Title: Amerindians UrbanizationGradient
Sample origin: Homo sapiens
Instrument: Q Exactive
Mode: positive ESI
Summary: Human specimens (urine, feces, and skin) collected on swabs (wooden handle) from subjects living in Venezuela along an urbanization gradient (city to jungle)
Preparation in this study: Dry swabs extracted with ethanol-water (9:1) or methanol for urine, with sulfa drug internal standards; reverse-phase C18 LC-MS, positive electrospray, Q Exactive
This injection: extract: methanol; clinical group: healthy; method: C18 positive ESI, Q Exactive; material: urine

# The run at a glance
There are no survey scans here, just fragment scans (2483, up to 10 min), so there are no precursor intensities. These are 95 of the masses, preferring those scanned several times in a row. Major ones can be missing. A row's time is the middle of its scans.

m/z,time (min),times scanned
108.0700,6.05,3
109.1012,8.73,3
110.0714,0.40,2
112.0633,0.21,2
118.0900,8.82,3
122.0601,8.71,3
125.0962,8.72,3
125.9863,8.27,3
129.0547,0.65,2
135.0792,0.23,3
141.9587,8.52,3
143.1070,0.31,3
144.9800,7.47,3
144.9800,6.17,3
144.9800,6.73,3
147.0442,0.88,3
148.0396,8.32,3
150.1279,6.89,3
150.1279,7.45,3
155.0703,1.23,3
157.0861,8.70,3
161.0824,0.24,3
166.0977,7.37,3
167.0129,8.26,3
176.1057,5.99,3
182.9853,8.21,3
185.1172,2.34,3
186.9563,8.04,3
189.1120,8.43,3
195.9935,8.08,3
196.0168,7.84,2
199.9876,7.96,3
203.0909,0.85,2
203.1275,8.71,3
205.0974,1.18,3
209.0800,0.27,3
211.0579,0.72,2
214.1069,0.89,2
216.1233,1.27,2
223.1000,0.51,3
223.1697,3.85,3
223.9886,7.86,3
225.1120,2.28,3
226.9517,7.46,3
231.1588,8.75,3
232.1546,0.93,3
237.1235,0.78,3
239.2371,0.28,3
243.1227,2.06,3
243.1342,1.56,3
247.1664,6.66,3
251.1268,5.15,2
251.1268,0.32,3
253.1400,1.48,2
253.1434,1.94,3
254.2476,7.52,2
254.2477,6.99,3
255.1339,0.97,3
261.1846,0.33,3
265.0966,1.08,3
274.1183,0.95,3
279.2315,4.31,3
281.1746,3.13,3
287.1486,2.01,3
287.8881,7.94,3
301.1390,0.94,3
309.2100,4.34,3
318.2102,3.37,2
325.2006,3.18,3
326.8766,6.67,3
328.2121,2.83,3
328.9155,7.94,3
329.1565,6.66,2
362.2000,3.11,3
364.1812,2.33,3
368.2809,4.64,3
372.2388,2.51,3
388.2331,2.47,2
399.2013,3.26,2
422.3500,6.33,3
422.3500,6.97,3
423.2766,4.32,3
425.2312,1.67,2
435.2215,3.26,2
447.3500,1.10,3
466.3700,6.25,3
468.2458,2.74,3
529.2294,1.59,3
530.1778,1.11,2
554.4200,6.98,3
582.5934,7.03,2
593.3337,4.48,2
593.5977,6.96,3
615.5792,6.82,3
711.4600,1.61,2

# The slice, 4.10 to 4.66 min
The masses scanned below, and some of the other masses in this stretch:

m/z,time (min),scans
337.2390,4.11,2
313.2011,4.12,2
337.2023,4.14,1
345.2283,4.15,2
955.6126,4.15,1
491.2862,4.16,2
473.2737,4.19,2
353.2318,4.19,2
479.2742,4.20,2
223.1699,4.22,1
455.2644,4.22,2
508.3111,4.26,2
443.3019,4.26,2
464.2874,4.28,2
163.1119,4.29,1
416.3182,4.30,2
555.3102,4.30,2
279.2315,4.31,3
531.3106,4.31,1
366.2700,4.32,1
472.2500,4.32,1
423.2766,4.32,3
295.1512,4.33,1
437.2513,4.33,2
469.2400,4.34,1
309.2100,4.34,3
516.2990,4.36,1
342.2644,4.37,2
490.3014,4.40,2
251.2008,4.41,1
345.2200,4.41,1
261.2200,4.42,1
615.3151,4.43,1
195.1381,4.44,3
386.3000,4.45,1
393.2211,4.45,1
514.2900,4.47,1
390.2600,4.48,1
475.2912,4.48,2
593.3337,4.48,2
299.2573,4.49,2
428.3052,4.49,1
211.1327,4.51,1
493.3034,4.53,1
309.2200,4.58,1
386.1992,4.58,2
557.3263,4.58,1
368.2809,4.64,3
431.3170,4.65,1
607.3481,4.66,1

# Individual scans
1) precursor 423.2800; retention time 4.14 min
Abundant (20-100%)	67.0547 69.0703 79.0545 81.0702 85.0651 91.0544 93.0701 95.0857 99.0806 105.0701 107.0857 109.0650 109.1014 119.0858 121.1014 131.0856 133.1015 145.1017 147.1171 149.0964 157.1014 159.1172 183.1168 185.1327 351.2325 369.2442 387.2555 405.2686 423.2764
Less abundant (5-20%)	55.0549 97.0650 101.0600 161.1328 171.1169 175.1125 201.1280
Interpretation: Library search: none. Tentative formulas, best first: C21H43O6S+ 0.19. Precursor loses H2O to 405.2686. By mass alone: 171.1169 C13H15+, 161.1328 C12H17+, 159.1172 C12H15+, 157.1014 C12H13+, 147.1171 C11H15+, 145.1017 C11H13+, 131.0856 C10H11+, 119.0858 C9H11+, 109.1014 C8H13+, 107.0857 C8H11+, 105.0701 C8H9+, 95.0857 C7H11+, 93.0701 C7H9+, 91.0544 C7H7+, 81.0702 C6H9+, 79.0545 C6H7+, 69.0703 C5H9+, 67.0547 C5H7+, 55.0549 C4H7+. Commonly read as 91.0544 (benzyl or tropylium), though other structures fit.

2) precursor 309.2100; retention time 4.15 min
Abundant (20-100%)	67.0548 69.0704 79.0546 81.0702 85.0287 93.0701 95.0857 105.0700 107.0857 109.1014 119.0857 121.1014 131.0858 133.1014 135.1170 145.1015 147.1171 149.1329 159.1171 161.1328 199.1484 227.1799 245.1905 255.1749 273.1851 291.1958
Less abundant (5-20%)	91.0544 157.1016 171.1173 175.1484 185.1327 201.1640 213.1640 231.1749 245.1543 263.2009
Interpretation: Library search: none. Formula: undetermined. By mass alone: 161.1328 C12H17+, 159.1171 C12H15+, 149.1329 C11H17+, 147.1171 C11H15+, 145.1015 C11H13+, 135.1170 C10H15+, 131.0858 C10H11+, 119.0857 C9H11+, 109.1014 C8H13+, 107.0857 C8H11+, 105.0700 C8H9+, 95.0857 C7H11+, 93.0701 C7H9+, 91.0544 C7H7+, 85.0287 C4H5O2+, 81.0702 C6H9+, 79.0546 C6H7+, 69.0704 C5H9+, 67.0548 C5H7+. Commonly read as 91.0544 (benzyl or tropylium), though other structures fit.

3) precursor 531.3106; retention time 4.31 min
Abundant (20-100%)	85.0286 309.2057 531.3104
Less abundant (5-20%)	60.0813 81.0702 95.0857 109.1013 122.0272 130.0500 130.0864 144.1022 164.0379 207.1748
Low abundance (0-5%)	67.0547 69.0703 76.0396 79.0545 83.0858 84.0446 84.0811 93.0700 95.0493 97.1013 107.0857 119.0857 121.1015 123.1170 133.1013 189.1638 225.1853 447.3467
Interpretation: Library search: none. Tentative formulas, best first: C26H47N2O7S+ 0.52. Assuming C26H47N2O7S+: assigned ions: 309.2057 C18H29O4+, 207.1748 C14H23O+, 189.1638 C14H21+, 164.0379 C5H10NO3S+, 144.1022 C7H14NO2+, 130.0864 C6H12NO2+, 130.0500 C5H8NO3+, 122.0272 C3H8NO2S+, 109.1013 C8H13+, 107.0857 C8H11+, 95.0857 C7H11+, 85.0286 C4H5O2+, 81.0702 C6H9+, 67.0547 C5H7+, 60.0813 C3H10N+.

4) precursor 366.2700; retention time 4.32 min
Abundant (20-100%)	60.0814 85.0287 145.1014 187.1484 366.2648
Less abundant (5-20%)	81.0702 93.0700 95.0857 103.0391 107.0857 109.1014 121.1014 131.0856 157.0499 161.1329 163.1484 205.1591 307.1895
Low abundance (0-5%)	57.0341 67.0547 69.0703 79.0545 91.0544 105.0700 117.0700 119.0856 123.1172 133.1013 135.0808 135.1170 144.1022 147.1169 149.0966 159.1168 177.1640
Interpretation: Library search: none. Formula: undetermined. By mass alone: 163.1484 C12H19+, 161.1329 C12H17+, 145.1014 C11H13+, 131.0856 C10H11+, 109.1014 C8H13+, 107.0857 C8H11+, 103.0391 C4H7O3+, 95.0857 C7H11+, 93.0700 C7H9+, 85.0287 C4H5O2+, 81.0702 C6H9+, 60.0814 C3H10N+. Commonly read as 85.0287 (the acylcarnitine marker), though other structures fit.

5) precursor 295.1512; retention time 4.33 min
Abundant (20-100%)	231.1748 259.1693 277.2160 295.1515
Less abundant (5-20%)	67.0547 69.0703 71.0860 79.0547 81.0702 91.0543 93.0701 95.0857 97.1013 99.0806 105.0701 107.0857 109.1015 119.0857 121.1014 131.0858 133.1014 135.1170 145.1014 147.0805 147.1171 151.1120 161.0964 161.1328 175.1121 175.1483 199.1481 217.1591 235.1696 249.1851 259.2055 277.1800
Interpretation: Ion formula C14H24NaO5+; adduct and structure open. This ion alone may not settle the call. Estimated probability 0.90.
Annotated peaks:
295.1515: C14H24NaO5+ (precursor)
175.1483: C13H19+
175.1121: C12H15O+
161.1328: C12H17+
161.0964: C11H13O+
151.1120: C10H15O+
147.1171: C11H15+
147.0805: C10H11O+
145.1014: C11H13+
135.1170: C10H15+
131.0858: C10H11+
119.0857: C9H11+
109.1015: C8H13+
107.0857: C8H11+
105.0701: C8H9+
99.0806: C6H11O+
97.1013: C7H13+
95.0857: C7H11+
93.0701: C7H9+
91.0543: C7H7+
81.0702: C6H9+
79.0547: C6H7+
71.0860: C5H11+
69.0703: C5H9+
67.0547: C5H7+

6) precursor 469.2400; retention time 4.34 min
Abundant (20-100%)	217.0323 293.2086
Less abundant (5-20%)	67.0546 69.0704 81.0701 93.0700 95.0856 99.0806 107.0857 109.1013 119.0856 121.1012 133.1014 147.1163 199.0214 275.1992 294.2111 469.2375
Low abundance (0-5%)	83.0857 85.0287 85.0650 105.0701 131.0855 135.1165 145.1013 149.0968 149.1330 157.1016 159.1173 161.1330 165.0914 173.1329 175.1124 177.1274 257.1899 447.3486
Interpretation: C22H38NaO9+; most likely C22H38O9 as [M+Na]+. No structure assigned. A better scan would help confirm this. Estimated probability 0.77.
Annotated peaks:
469.2375: C22H38NaO9+ (precursor)
293.2086: C16H30NaO3+
217.0323: C6H10NaO7+
199.0214: C6H8NaO6+
147.1163: C11H15+
145.1013: C11H13+
135.1165: C10H15+
131.0855: C10H11+
119.0856: C9H11+
109.1013: C8H13+
107.0857: C8H11+
105.0701: C8H9+
99.0806: C6H11O+
95.0856: C7H11+
93.0700: C7H9+
83.0857: C6H11+
81.0701: C6H9+
69.0704: C5H9+
67.0546: C5H7+

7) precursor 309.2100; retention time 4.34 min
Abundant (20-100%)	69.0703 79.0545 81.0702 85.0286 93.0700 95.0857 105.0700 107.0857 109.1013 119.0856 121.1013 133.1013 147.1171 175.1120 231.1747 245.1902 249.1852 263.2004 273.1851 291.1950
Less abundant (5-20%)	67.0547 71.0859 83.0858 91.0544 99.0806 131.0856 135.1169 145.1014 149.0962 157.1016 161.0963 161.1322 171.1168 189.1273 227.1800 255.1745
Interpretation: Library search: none. Formula: undetermined. By mass alone: 161.1322 C12H17+, 147.1171 C11H15+, 145.1014 C11H13+, 135.1169 C10H15+, 131.0856 C10H11+, 119.0856 C9H11+, 109.1013 C8H13+, 107.0857 C8H11+, 105.0700 C8H9+, 95.0857 C7H11+, 93.0700 C7H9+, 91.0544 C7H7+, 85.0286 C4H5O2+, 83.0858 C6H11+, 81.0702 C6H9+, 79.0545 C6H7+, 71.0859 C5H11+, 69.0703 C5H9+, 67.0547 C5H7+.

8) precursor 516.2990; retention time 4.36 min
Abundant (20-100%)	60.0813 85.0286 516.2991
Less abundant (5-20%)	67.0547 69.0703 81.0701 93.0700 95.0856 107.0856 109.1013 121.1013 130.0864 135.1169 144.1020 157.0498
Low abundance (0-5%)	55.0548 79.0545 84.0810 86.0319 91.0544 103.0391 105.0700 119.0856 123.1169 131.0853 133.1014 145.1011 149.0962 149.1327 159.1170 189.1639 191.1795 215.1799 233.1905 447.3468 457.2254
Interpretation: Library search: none. Tentative formulas, best first: C26H46NO7S+ 0.57. If right, neutral C26H45NO7S, [M+H]+. Assuming C26H46NO7S+: peaks explained: 215.1799 C16H23+, 191.1795 C14H23+, 157.0498 C7H9O4+, 145.1011 C11H13+, 144.1020 C7H14NO2+, 135.1169 C10H15+, 130.0864 C6H12NO2+, 109.1013 C8H13+, 107.0856 C8H11+, 95.0856 C7H11+, 93.0700 C7H9+, 85.0286 C4H5O2+, 81.0701 C6H9+, 69.0703 C5H9+, 67.0547 C5H7+, 60.0813 C3H10N+.

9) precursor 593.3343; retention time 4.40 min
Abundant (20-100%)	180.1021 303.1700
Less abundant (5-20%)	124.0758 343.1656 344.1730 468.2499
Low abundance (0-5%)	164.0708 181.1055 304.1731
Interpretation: [M+H]+ of C33H44N4O6, probably Urobilinogen, CCC1=C(C)C(Cc2[nH]c(Cc3[nH]c(CC4NC(=O)C(C)=C4CC)c(C)c3CCC(=O)O)c(CCC(=O)O)c2C)NC1=O. Estimated probability 0.70. Class: Tetrapyrroles and derivatives.
Annotated peaks:
468.2499: C26H34N3O5+
343.1656: C19H23N2O4+
303.1700: C17H23N2O3+
180.1021: C10H14NO2+
124.0758: C7H10NO+
Candidates for C33H44N4O6 [M+H]+, with the chance of each:
0.70 Urobilinogen, CCC1=C(C)C(Cc2[nH]c(Cc3[nH]c(CC4NC(=O)C(C)=C4CC)c(C)c3CCC(=O)O)c(CCC(=O)O)c2C)NC1=O
0.06 CCC1=C(C)C(Cc2[nH]c(Cc3[nH]c(CC4NC(=O)C(CC)=C4C)c(C)c3CCC(=O)O)c(CCC(=O)O)c2C)NC1=O
0.24 not listed

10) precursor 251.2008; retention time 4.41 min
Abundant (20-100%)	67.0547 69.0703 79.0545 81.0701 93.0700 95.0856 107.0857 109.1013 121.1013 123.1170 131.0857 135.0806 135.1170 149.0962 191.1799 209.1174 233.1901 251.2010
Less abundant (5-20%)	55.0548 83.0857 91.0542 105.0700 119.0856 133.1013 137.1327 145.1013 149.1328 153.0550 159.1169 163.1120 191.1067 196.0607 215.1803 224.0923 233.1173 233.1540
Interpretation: Ion formula C16H27O2+; adduct and structure open. Estimated probability 1.00.
Annotated peaks:
251.2010: C16H27O2+ (precursor)
233.1901: C16H25O+ (loss of H2O)
215.1803: C16H23+ (loss of 2 H2O)
191.1799: C14H23+ (loss of C2H4O2)
163.1120: C11H15O+ (loss of C5H12O)
149.1328: C11H17+
149.0962: C10H13O+
137.1327: C10H17+
135.1170: C10H15+
135.0806: C9H11O+
131.0857: C10H11+
123.1170: C9H15+
119.0856: C9H11+
109.1013: C8H13+
107.0857: C8H11+
105.0700: C8H9+
95.0856: C7H11+
93.0700: C7H9+
91.0542: C7H7+
83.0857: C6H11+
81.0701: C6H9+
79.0545: C6H7+
69.0703: C5H9+
67.0547: C5H7+
55.0548: C4H7+

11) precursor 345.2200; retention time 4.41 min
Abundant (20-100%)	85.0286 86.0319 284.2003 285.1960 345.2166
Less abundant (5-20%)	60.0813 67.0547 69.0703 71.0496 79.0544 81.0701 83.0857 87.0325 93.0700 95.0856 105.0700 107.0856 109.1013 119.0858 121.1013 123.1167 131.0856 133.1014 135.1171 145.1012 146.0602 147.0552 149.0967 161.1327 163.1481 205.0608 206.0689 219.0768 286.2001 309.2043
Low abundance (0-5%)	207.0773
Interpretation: Tentative composition C20H29N2O3+. A better scan would help confirm this. Estimated probability 0.83.
Annotated peaks:
345.2166: C20H29N2O3+ (precursor)
285.1960: C18H25N2O+ (loss of C2H4O2)
284.2003: C19H26NO+ (loss of CH3NO2)
219.0768: C11H11N2O3+
207.0773: C10H11N2O3+
205.0608: C10H9N2O3+
163.1481: C12H19+
161.1327: C12H17+
149.0967: C10H13O+
147.0552: C8H7N2O+
146.0602: C9H8NO+
145.1012: C11H13+
135.1171: C10H15+
131.0856: C10H11+
123.1167: C9H15+
119.0858: C9H11+
109.1013: C8H13+
107.0856: C8H11+
105.0700: C8H9+
95.0856: C7H11+
93.0700: C7H9+
85.0286: C4H5O2+
83.0857: C6H11+
81.0701: C6H9+
79.0544: C6H7+
71.0496: C4H7O+
69.0703: C5H9+
67.0547: C5H7+
60.0813: C3H10N+

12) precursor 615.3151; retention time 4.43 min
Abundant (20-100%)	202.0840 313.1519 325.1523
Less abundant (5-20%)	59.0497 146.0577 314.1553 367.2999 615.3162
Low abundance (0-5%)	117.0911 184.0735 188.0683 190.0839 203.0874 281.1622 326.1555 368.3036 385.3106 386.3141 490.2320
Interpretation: Appears at about the same time as scan 9, and the two masses fit one molecule, C33H44N4O6, as [M+H]+ there and [M+Na]+ here. [M+Na]+ of C33H44N4O6, probably Urobilinogen, CCC1=C(C)C(Cc2[nH]c(Cc3[nH]c(CC4NC(=O)C(C)=C4CC)c(C)c3CCC(=O)O)c(CCC(=O)O)c2C)NC1=O. Estimated probability 0.73. Class: Tetrapyrroles and derivatives.
Annotated peaks:
615.3162: C33H44N4NaO6+ (precursor)
202.0840: C10H13NNaO2+
190.0839: C9H13NNaO2+
146.0577: C7H9NNaO+
59.0497: C3H7O+
Candidates for C33H44N4O6 [M+Na]+, with the chance of each:
0.73 Urobilinogen, CCC1=C(C)C(Cc2[nH]c(Cc3[nH]c(CC4NC(=O)C(C)=C4CC)c(C)c3CCC(=O)O)c(CCC(=O)O)c2C)NC1=O
0.08 CCC1=C(C)C(Cc2[nH]c(Cc3[nH]c(CC4NC(=O)C(CC)=C4C)c(C)c3CCC(=O)O)c(CCC(=O)O)c2C)NC1=O
0.19 not listed

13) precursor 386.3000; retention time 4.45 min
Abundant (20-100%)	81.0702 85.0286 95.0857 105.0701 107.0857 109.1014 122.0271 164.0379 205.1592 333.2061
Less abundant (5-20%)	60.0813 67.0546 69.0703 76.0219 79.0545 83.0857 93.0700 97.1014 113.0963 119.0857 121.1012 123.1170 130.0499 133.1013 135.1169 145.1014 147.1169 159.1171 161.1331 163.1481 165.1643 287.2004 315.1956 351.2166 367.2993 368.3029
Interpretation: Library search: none. Formula: undetermined. By mass alone: 165.1643 C12H21+, 163.1481 C12H19+, 161.1331 C12H17+, 159.1171 C12H15+, 147.1169 C11H15+, 145.1014 C11H13+, 135.1169 C10H15+, 130.0499 C5H8NO3+, 123.1170 C9H15+, 119.0857 C9H11+, 109.1014 C8H13+, 107.0857 C8H11+, 105.0701 C8H9+, 97.1014 C7H13+, 95.0857 C7H11+, 93.0700 C7H9+, 85.0286 C4H5O2+, 83.0857 C6H11+, 81.0702 C6H9+, 79.0545 C6H7+, 69.0703 C5H9+, 67.0546 C5H7+, 60.0813 C3H10N+. Commonly read as 85.0286 (the acylcarnitine marker), though other structures fit.

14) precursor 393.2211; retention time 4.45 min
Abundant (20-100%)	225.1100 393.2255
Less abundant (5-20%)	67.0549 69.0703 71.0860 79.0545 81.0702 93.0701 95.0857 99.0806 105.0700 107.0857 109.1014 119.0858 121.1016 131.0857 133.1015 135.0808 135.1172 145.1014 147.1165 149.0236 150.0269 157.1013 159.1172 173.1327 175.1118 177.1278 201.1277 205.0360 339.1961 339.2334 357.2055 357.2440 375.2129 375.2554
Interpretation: Tentative composition C20H34NaO6+. Estimated probability 0.72.
Annotated peaks:
393.2255: C20H34NaO6+ (precursor)
375.2129: C20H32NaO5+ (loss of H2O)
225.1100: C10H18NaO4+
201.1277: C14H17O+
177.1278: C12H17O+
175.1118: C12H15O+
173.1327: C13H17+
159.1172: C12H15+
157.1013: C12H13+
149.0236: C8H5O3+
147.1165: C11H15+
145.1014: C11H13+
135.1172: C10H15+
135.0808: C9H11O+
131.0857: C10H11+
119.0858: C9H11+
109.1014: C8H13+
107.0857: C8H11+
105.0700: C8H9+
99.0806: C6H11O+
95.0857: C7H11+
93.0701: C7H9+
81.0702: C6H9+
79.0545: C6H7+
71.0860: C5H11+
69.0703: C5H9+
67.0549: C5H7+

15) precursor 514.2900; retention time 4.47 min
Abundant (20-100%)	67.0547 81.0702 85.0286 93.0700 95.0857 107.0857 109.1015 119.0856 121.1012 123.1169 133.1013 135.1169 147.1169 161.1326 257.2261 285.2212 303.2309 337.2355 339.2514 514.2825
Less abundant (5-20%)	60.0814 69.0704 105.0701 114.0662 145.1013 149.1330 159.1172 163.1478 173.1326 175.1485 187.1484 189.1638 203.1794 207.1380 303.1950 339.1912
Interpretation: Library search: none. Formula: undetermined. By mass alone: 173.1326 C13H17+, 163.1478 C12H19+, 161.1326 C12H17+, 159.1172 C12H15+, 149.1330 C11H17+, 147.1169 C11H15+, 145.1013 C11H13+, 135.1169 C10H15+, 123.1169 C9H15+, 119.0856 C9H11+, 109.1015 C8H13+, 107.0857 C8H11+, 105.0701 C8H9+, 95.0857 C7H11+, 93.0700 C7H9+, 85.0286 C4H5O2+, 81.0702 C6H9+, 69.0704 C5H9+, 67.0547 C5H7+, 60.0814 C3H10N+. Commonly read as 85.0286 (the acylcarnitine marker), though other structures fit.

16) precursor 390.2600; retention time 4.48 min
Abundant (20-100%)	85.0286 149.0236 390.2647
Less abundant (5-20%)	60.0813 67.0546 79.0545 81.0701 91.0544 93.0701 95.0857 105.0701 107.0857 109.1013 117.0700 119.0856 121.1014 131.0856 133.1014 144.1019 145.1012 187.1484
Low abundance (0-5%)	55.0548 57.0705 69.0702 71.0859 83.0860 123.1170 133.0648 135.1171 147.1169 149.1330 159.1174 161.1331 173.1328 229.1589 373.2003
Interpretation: Tentative composition C21H37NNaO4+. This ion alone may not settle the call. Estimated probability 0.86.
Annotated peaks:
390.2647: C21H37NNaO4+ (precursor)
187.1484: C14H19+
159.1174: C12H15+
149.0236: C8H5O3+
147.1169: C11H15+
145.1012: C11H13+
144.1019: C7H14NO2+
135.1171: C10H15+
131.0856: C10H11+
119.0856: C9H11+
117.0700: C9H9+
109.1013: C8H13+
107.0857: C8H11+
105.0701: C8H9+
95.0857: C7H11+
93.0701: C7H9+
91.0544: C7H7+
85.0286: C4H5O2+
81.0701: C6H9+
79.0545: C6H7+
71.0859: C5H11+
69.0702: C5H9+
67.0546: C5H7+
60.0813: C3H10N+
57.0705: C4H9+
55.0548: C4H7+

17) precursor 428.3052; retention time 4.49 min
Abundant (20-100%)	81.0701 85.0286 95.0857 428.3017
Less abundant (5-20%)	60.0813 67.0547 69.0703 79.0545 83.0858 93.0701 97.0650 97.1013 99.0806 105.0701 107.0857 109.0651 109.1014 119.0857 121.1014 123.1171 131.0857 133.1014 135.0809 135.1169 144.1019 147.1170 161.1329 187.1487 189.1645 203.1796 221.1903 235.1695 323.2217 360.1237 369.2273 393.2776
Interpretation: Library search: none. Formula: undetermined. By mass alone: 161.1329 C12H17+, 147.1170 C11H15+, 135.1169 C10H15+, 131.0857 C10H11+, 123.1171 C9H15+, 119.0857 C9H11+, 109.1014 C8H13+, 107.0857 C8H11+, 105.0701 C8H9+, 97.1013 C7H13+, 95.0857 C7H11+, 93.0701 C7H9+, 85.0286 C4H5O2+, 83.0858 C6H11+, 81.0701 C6H9+, 79.0545 C6H7+, 69.0703 C5H9+, 67.0547 C5H7+, 60.0813 C3H10N+. Commonly read as 85.0286 (the acylcarnitine marker), though other structures fit.

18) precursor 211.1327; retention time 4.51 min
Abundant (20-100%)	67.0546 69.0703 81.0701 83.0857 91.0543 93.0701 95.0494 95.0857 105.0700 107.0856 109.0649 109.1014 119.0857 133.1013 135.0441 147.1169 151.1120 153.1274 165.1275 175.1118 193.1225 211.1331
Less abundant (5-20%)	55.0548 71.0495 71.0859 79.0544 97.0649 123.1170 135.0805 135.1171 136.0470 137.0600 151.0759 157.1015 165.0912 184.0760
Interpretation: C12H19O3+; most likely C12H18O3 as [M+H]+. No structure assigned. A better scan would help confirm this. Estimated probability 0.76.
Annotated peaks:
211.1331: C12H19O3+ (precursor)
193.1225: C12H17O2+ (loss of H2O)
175.1118: C12H15O+ (loss of 2 H2O)
165.1275: C11H17O+ (loss of CH2O2)
165.0912: C10H13O2+ (loss of C2H6O)
157.1015: C12H13+ (loss of 3 H2O)
153.1274: C10H17O+ (loss of C2H2O2)
151.1120: C10H15O+ (loss of C2H4O2)
151.0759: C9H11O2+ (loss of C3H8O)
147.1169: C11H15+ (loss of CH2O2 + H2O)
137.0600: C8H9O2+ (loss of C4H10O)
135.1171: C10H15+ (loss of C2H4O3)
135.0805: C9H11O+ (loss of C3H8O2)
123.1170: C9H15+ (loss of C3H4O3)
119.0857: C9H11+ (loss of C3H8O3)
109.1014: C8H13+
109.0649: C7H9O+
107.0856: C8H11+
105.0700: C8H9+
97.0649: C6H9O+
95.0857: C7H11+
95.0494: C6H7O+
93.0701: C7H9+
91.0543: C7H7+
83.0857: C6H11+
81.0701: C6H9+
79.0544: C6H7+
71.0859: C5H11+
71.0495: C4H7O+
69.0703: C5H9+
67.0546: C5H7+
55.0548: C4H7+
Candidates for C12H18O3 [M+H]+, with the chance of each:
0.18 Jasmonic acid, CCC=CCC1C(=O)CCC1CC(=O)O
0.82 not listed

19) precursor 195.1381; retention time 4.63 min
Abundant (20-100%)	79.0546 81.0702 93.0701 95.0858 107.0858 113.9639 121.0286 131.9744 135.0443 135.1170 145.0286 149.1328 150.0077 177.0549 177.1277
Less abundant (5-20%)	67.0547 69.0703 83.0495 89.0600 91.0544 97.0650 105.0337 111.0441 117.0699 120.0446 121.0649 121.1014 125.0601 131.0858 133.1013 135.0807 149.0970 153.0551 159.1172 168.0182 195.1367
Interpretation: Ion formula C12H19O2+; adduct and structure open. Estimated probability 1.00.
Annotated peaks:
195.1367: C12H19O2+ (precursor)
177.1277: C12H17O+ (loss of H2O)
159.1172: C12H15+ (loss of 2 H2O)
149.1328: C11H17+ (loss of CH2O2)
149.0970: C10H13O+ (loss of C2H6O)
135.1170: C10H15+ (loss of C2H4O2)
135.0807: C9H11O+ (loss of C3H8O)
131.0858: C10H11+
125.0601: C7H9O2+ (loss of C5H10)
121.0649: C8H9O+ (loss of C4H10O)
117.0699: C9H9+
111.0441: C6H7O2+ (loss of C6H12)
107.0858: C8H11+ (loss of C4H8O2)
105.0337: C7H5O+
97.0650: C6H9O+ (loss of C6H10O)
95.0858: C7H11+
93.0701: C7H9+
91.0544: C7H7+
83.0495: C5H7O+
81.0702: C6H9+
79.0546: C6H7+
69.0703: C5H9+
67.0547: C5H7+

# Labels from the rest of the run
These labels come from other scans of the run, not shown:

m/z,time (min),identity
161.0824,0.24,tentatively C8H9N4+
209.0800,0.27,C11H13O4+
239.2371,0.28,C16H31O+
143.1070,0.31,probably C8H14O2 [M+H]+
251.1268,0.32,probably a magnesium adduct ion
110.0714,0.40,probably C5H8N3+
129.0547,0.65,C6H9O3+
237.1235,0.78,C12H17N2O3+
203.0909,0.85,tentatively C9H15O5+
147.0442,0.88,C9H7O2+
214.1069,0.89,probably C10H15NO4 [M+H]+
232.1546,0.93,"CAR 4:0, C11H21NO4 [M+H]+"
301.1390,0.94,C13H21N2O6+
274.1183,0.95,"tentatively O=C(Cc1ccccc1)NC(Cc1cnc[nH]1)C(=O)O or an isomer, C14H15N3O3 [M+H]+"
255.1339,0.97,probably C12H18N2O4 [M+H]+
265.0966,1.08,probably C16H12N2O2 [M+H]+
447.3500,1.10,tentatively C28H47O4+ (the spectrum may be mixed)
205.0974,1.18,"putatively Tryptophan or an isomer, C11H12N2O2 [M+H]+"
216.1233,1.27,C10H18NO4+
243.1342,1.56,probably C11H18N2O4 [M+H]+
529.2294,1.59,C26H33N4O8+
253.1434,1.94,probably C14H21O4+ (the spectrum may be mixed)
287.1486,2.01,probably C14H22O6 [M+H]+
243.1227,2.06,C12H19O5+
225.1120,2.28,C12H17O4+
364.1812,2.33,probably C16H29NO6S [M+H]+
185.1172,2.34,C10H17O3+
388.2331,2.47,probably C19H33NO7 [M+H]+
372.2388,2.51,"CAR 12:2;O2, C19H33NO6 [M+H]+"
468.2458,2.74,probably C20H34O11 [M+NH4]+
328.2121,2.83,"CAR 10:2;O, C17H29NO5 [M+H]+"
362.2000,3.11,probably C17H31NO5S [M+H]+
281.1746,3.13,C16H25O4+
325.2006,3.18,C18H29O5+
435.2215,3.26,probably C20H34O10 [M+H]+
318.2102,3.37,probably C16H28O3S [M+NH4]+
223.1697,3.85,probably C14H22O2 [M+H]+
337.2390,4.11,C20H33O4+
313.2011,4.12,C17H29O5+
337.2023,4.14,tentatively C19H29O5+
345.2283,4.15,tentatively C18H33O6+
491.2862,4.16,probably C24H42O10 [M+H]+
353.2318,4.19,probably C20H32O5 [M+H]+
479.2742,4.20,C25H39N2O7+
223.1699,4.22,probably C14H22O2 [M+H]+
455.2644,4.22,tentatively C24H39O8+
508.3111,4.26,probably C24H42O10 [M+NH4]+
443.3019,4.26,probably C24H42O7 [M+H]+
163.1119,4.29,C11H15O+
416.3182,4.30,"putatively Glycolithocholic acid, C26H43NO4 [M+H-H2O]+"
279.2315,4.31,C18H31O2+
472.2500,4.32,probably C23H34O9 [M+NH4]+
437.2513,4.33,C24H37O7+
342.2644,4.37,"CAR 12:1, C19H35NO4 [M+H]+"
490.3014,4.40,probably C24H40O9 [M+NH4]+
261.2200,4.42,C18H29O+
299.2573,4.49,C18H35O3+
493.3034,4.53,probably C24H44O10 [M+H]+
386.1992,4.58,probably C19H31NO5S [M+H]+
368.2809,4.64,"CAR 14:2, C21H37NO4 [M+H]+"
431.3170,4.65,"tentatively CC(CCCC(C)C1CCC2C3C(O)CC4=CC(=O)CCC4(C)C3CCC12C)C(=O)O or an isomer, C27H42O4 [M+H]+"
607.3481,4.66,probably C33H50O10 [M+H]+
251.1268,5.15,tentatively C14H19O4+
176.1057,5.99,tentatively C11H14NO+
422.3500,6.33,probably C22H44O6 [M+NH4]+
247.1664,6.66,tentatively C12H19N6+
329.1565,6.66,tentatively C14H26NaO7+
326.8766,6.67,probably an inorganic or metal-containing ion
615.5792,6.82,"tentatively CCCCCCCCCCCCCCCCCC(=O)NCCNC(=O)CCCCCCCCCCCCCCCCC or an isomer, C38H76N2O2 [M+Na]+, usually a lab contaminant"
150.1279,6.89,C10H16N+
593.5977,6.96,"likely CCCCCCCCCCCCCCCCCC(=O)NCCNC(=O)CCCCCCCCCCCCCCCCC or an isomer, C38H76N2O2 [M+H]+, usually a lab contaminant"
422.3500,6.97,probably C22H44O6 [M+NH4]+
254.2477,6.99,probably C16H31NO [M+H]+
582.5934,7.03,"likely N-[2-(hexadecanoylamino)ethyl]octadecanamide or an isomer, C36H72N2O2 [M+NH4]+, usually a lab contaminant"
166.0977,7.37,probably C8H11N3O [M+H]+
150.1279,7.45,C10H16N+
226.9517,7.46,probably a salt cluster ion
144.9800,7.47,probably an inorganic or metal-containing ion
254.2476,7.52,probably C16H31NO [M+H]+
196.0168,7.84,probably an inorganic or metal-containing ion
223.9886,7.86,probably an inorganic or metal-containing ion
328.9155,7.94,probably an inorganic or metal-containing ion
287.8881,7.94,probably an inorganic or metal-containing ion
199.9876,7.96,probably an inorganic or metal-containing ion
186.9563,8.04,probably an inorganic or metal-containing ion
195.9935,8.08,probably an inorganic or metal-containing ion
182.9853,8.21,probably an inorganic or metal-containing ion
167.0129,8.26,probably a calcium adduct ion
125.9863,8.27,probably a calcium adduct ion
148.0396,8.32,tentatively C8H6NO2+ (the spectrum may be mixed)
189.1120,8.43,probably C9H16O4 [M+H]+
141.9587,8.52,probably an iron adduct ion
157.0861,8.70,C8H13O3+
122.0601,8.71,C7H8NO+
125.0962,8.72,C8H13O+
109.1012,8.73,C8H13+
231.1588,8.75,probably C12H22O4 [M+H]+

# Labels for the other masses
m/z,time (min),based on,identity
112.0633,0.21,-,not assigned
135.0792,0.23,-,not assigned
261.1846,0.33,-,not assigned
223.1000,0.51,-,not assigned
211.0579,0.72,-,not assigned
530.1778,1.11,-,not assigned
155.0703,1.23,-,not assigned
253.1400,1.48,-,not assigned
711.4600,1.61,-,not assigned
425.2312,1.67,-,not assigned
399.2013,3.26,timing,probably [M+H-2H2O]+ of the molecule that gives 435.2215 (C20H34O10)
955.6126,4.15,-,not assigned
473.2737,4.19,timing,probably [M+H-H2O]+ of the molecule that gives 508.3111 (C24H42O10)
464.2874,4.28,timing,probably [M+NH4]+ of the molecule that gives 469.2400 (C22H38O9)
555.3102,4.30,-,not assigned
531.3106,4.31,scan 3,not assigned
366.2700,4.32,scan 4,not assigned
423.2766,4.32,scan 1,not assigned
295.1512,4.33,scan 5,probably C14H24NaO5+
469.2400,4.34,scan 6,probably C22H38O9 [M+Na]+
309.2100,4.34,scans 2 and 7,not assigned
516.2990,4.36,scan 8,not assigned
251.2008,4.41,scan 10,C16H27O2+
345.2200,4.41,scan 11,tentatively C20H29N2O3+
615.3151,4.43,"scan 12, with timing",probably [M+Na]+ of the molecule that gives 593.3337 (likely Urobilinogen)
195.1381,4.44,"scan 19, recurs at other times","C12H19O2+ (perhaps background, or a peak's tail)"
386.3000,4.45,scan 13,not assigned
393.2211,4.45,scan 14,tentatively C20H34NaO6+
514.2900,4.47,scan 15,not assigned
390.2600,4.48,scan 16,tentatively C21H37NNaO4+
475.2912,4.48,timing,probably [M+H-H2O]+ of the molecule that gives 493.3034 (C24H44O10)
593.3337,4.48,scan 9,"likely Urobilinogen, C33H44N4O6 [M+H]+"
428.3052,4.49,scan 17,not assigned
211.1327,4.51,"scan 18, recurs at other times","probably C12H18O3 [M+H]+ (perhaps background, or a peak's tail)"
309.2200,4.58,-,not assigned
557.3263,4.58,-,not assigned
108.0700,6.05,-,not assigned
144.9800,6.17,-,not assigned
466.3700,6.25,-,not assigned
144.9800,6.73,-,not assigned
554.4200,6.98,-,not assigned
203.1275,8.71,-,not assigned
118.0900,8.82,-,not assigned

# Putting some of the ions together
- At 3.26 min, 2 masses probably come from one molecule, C20H34O10: 435.2215 [M+H]+ and 399.2013 [M+H-2H2O]+.
- At 4.26 min, 2 masses probably come from one molecule, C24H42O10: 508.3111 [M+NH4]+ and 473.2737 [M+H-H2O]+.
- At 4.34 min, 2 masses probably come from one molecule, C22H38O9: 469.2400 [M+Na]+ and 464.2874 [M+NH4]+.
- At 4.48 min, 2 masses probably come from one molecule, likely Urobilinogen (C33H44N4O6): 593.3337 [M+H]+ and 615.3151 [M+Na]+.
- At 4.53 min, 2 masses probably come from one molecule, C24H44O10: 493.3034 [M+H]+ and 475.2912 [M+H-H2O]+.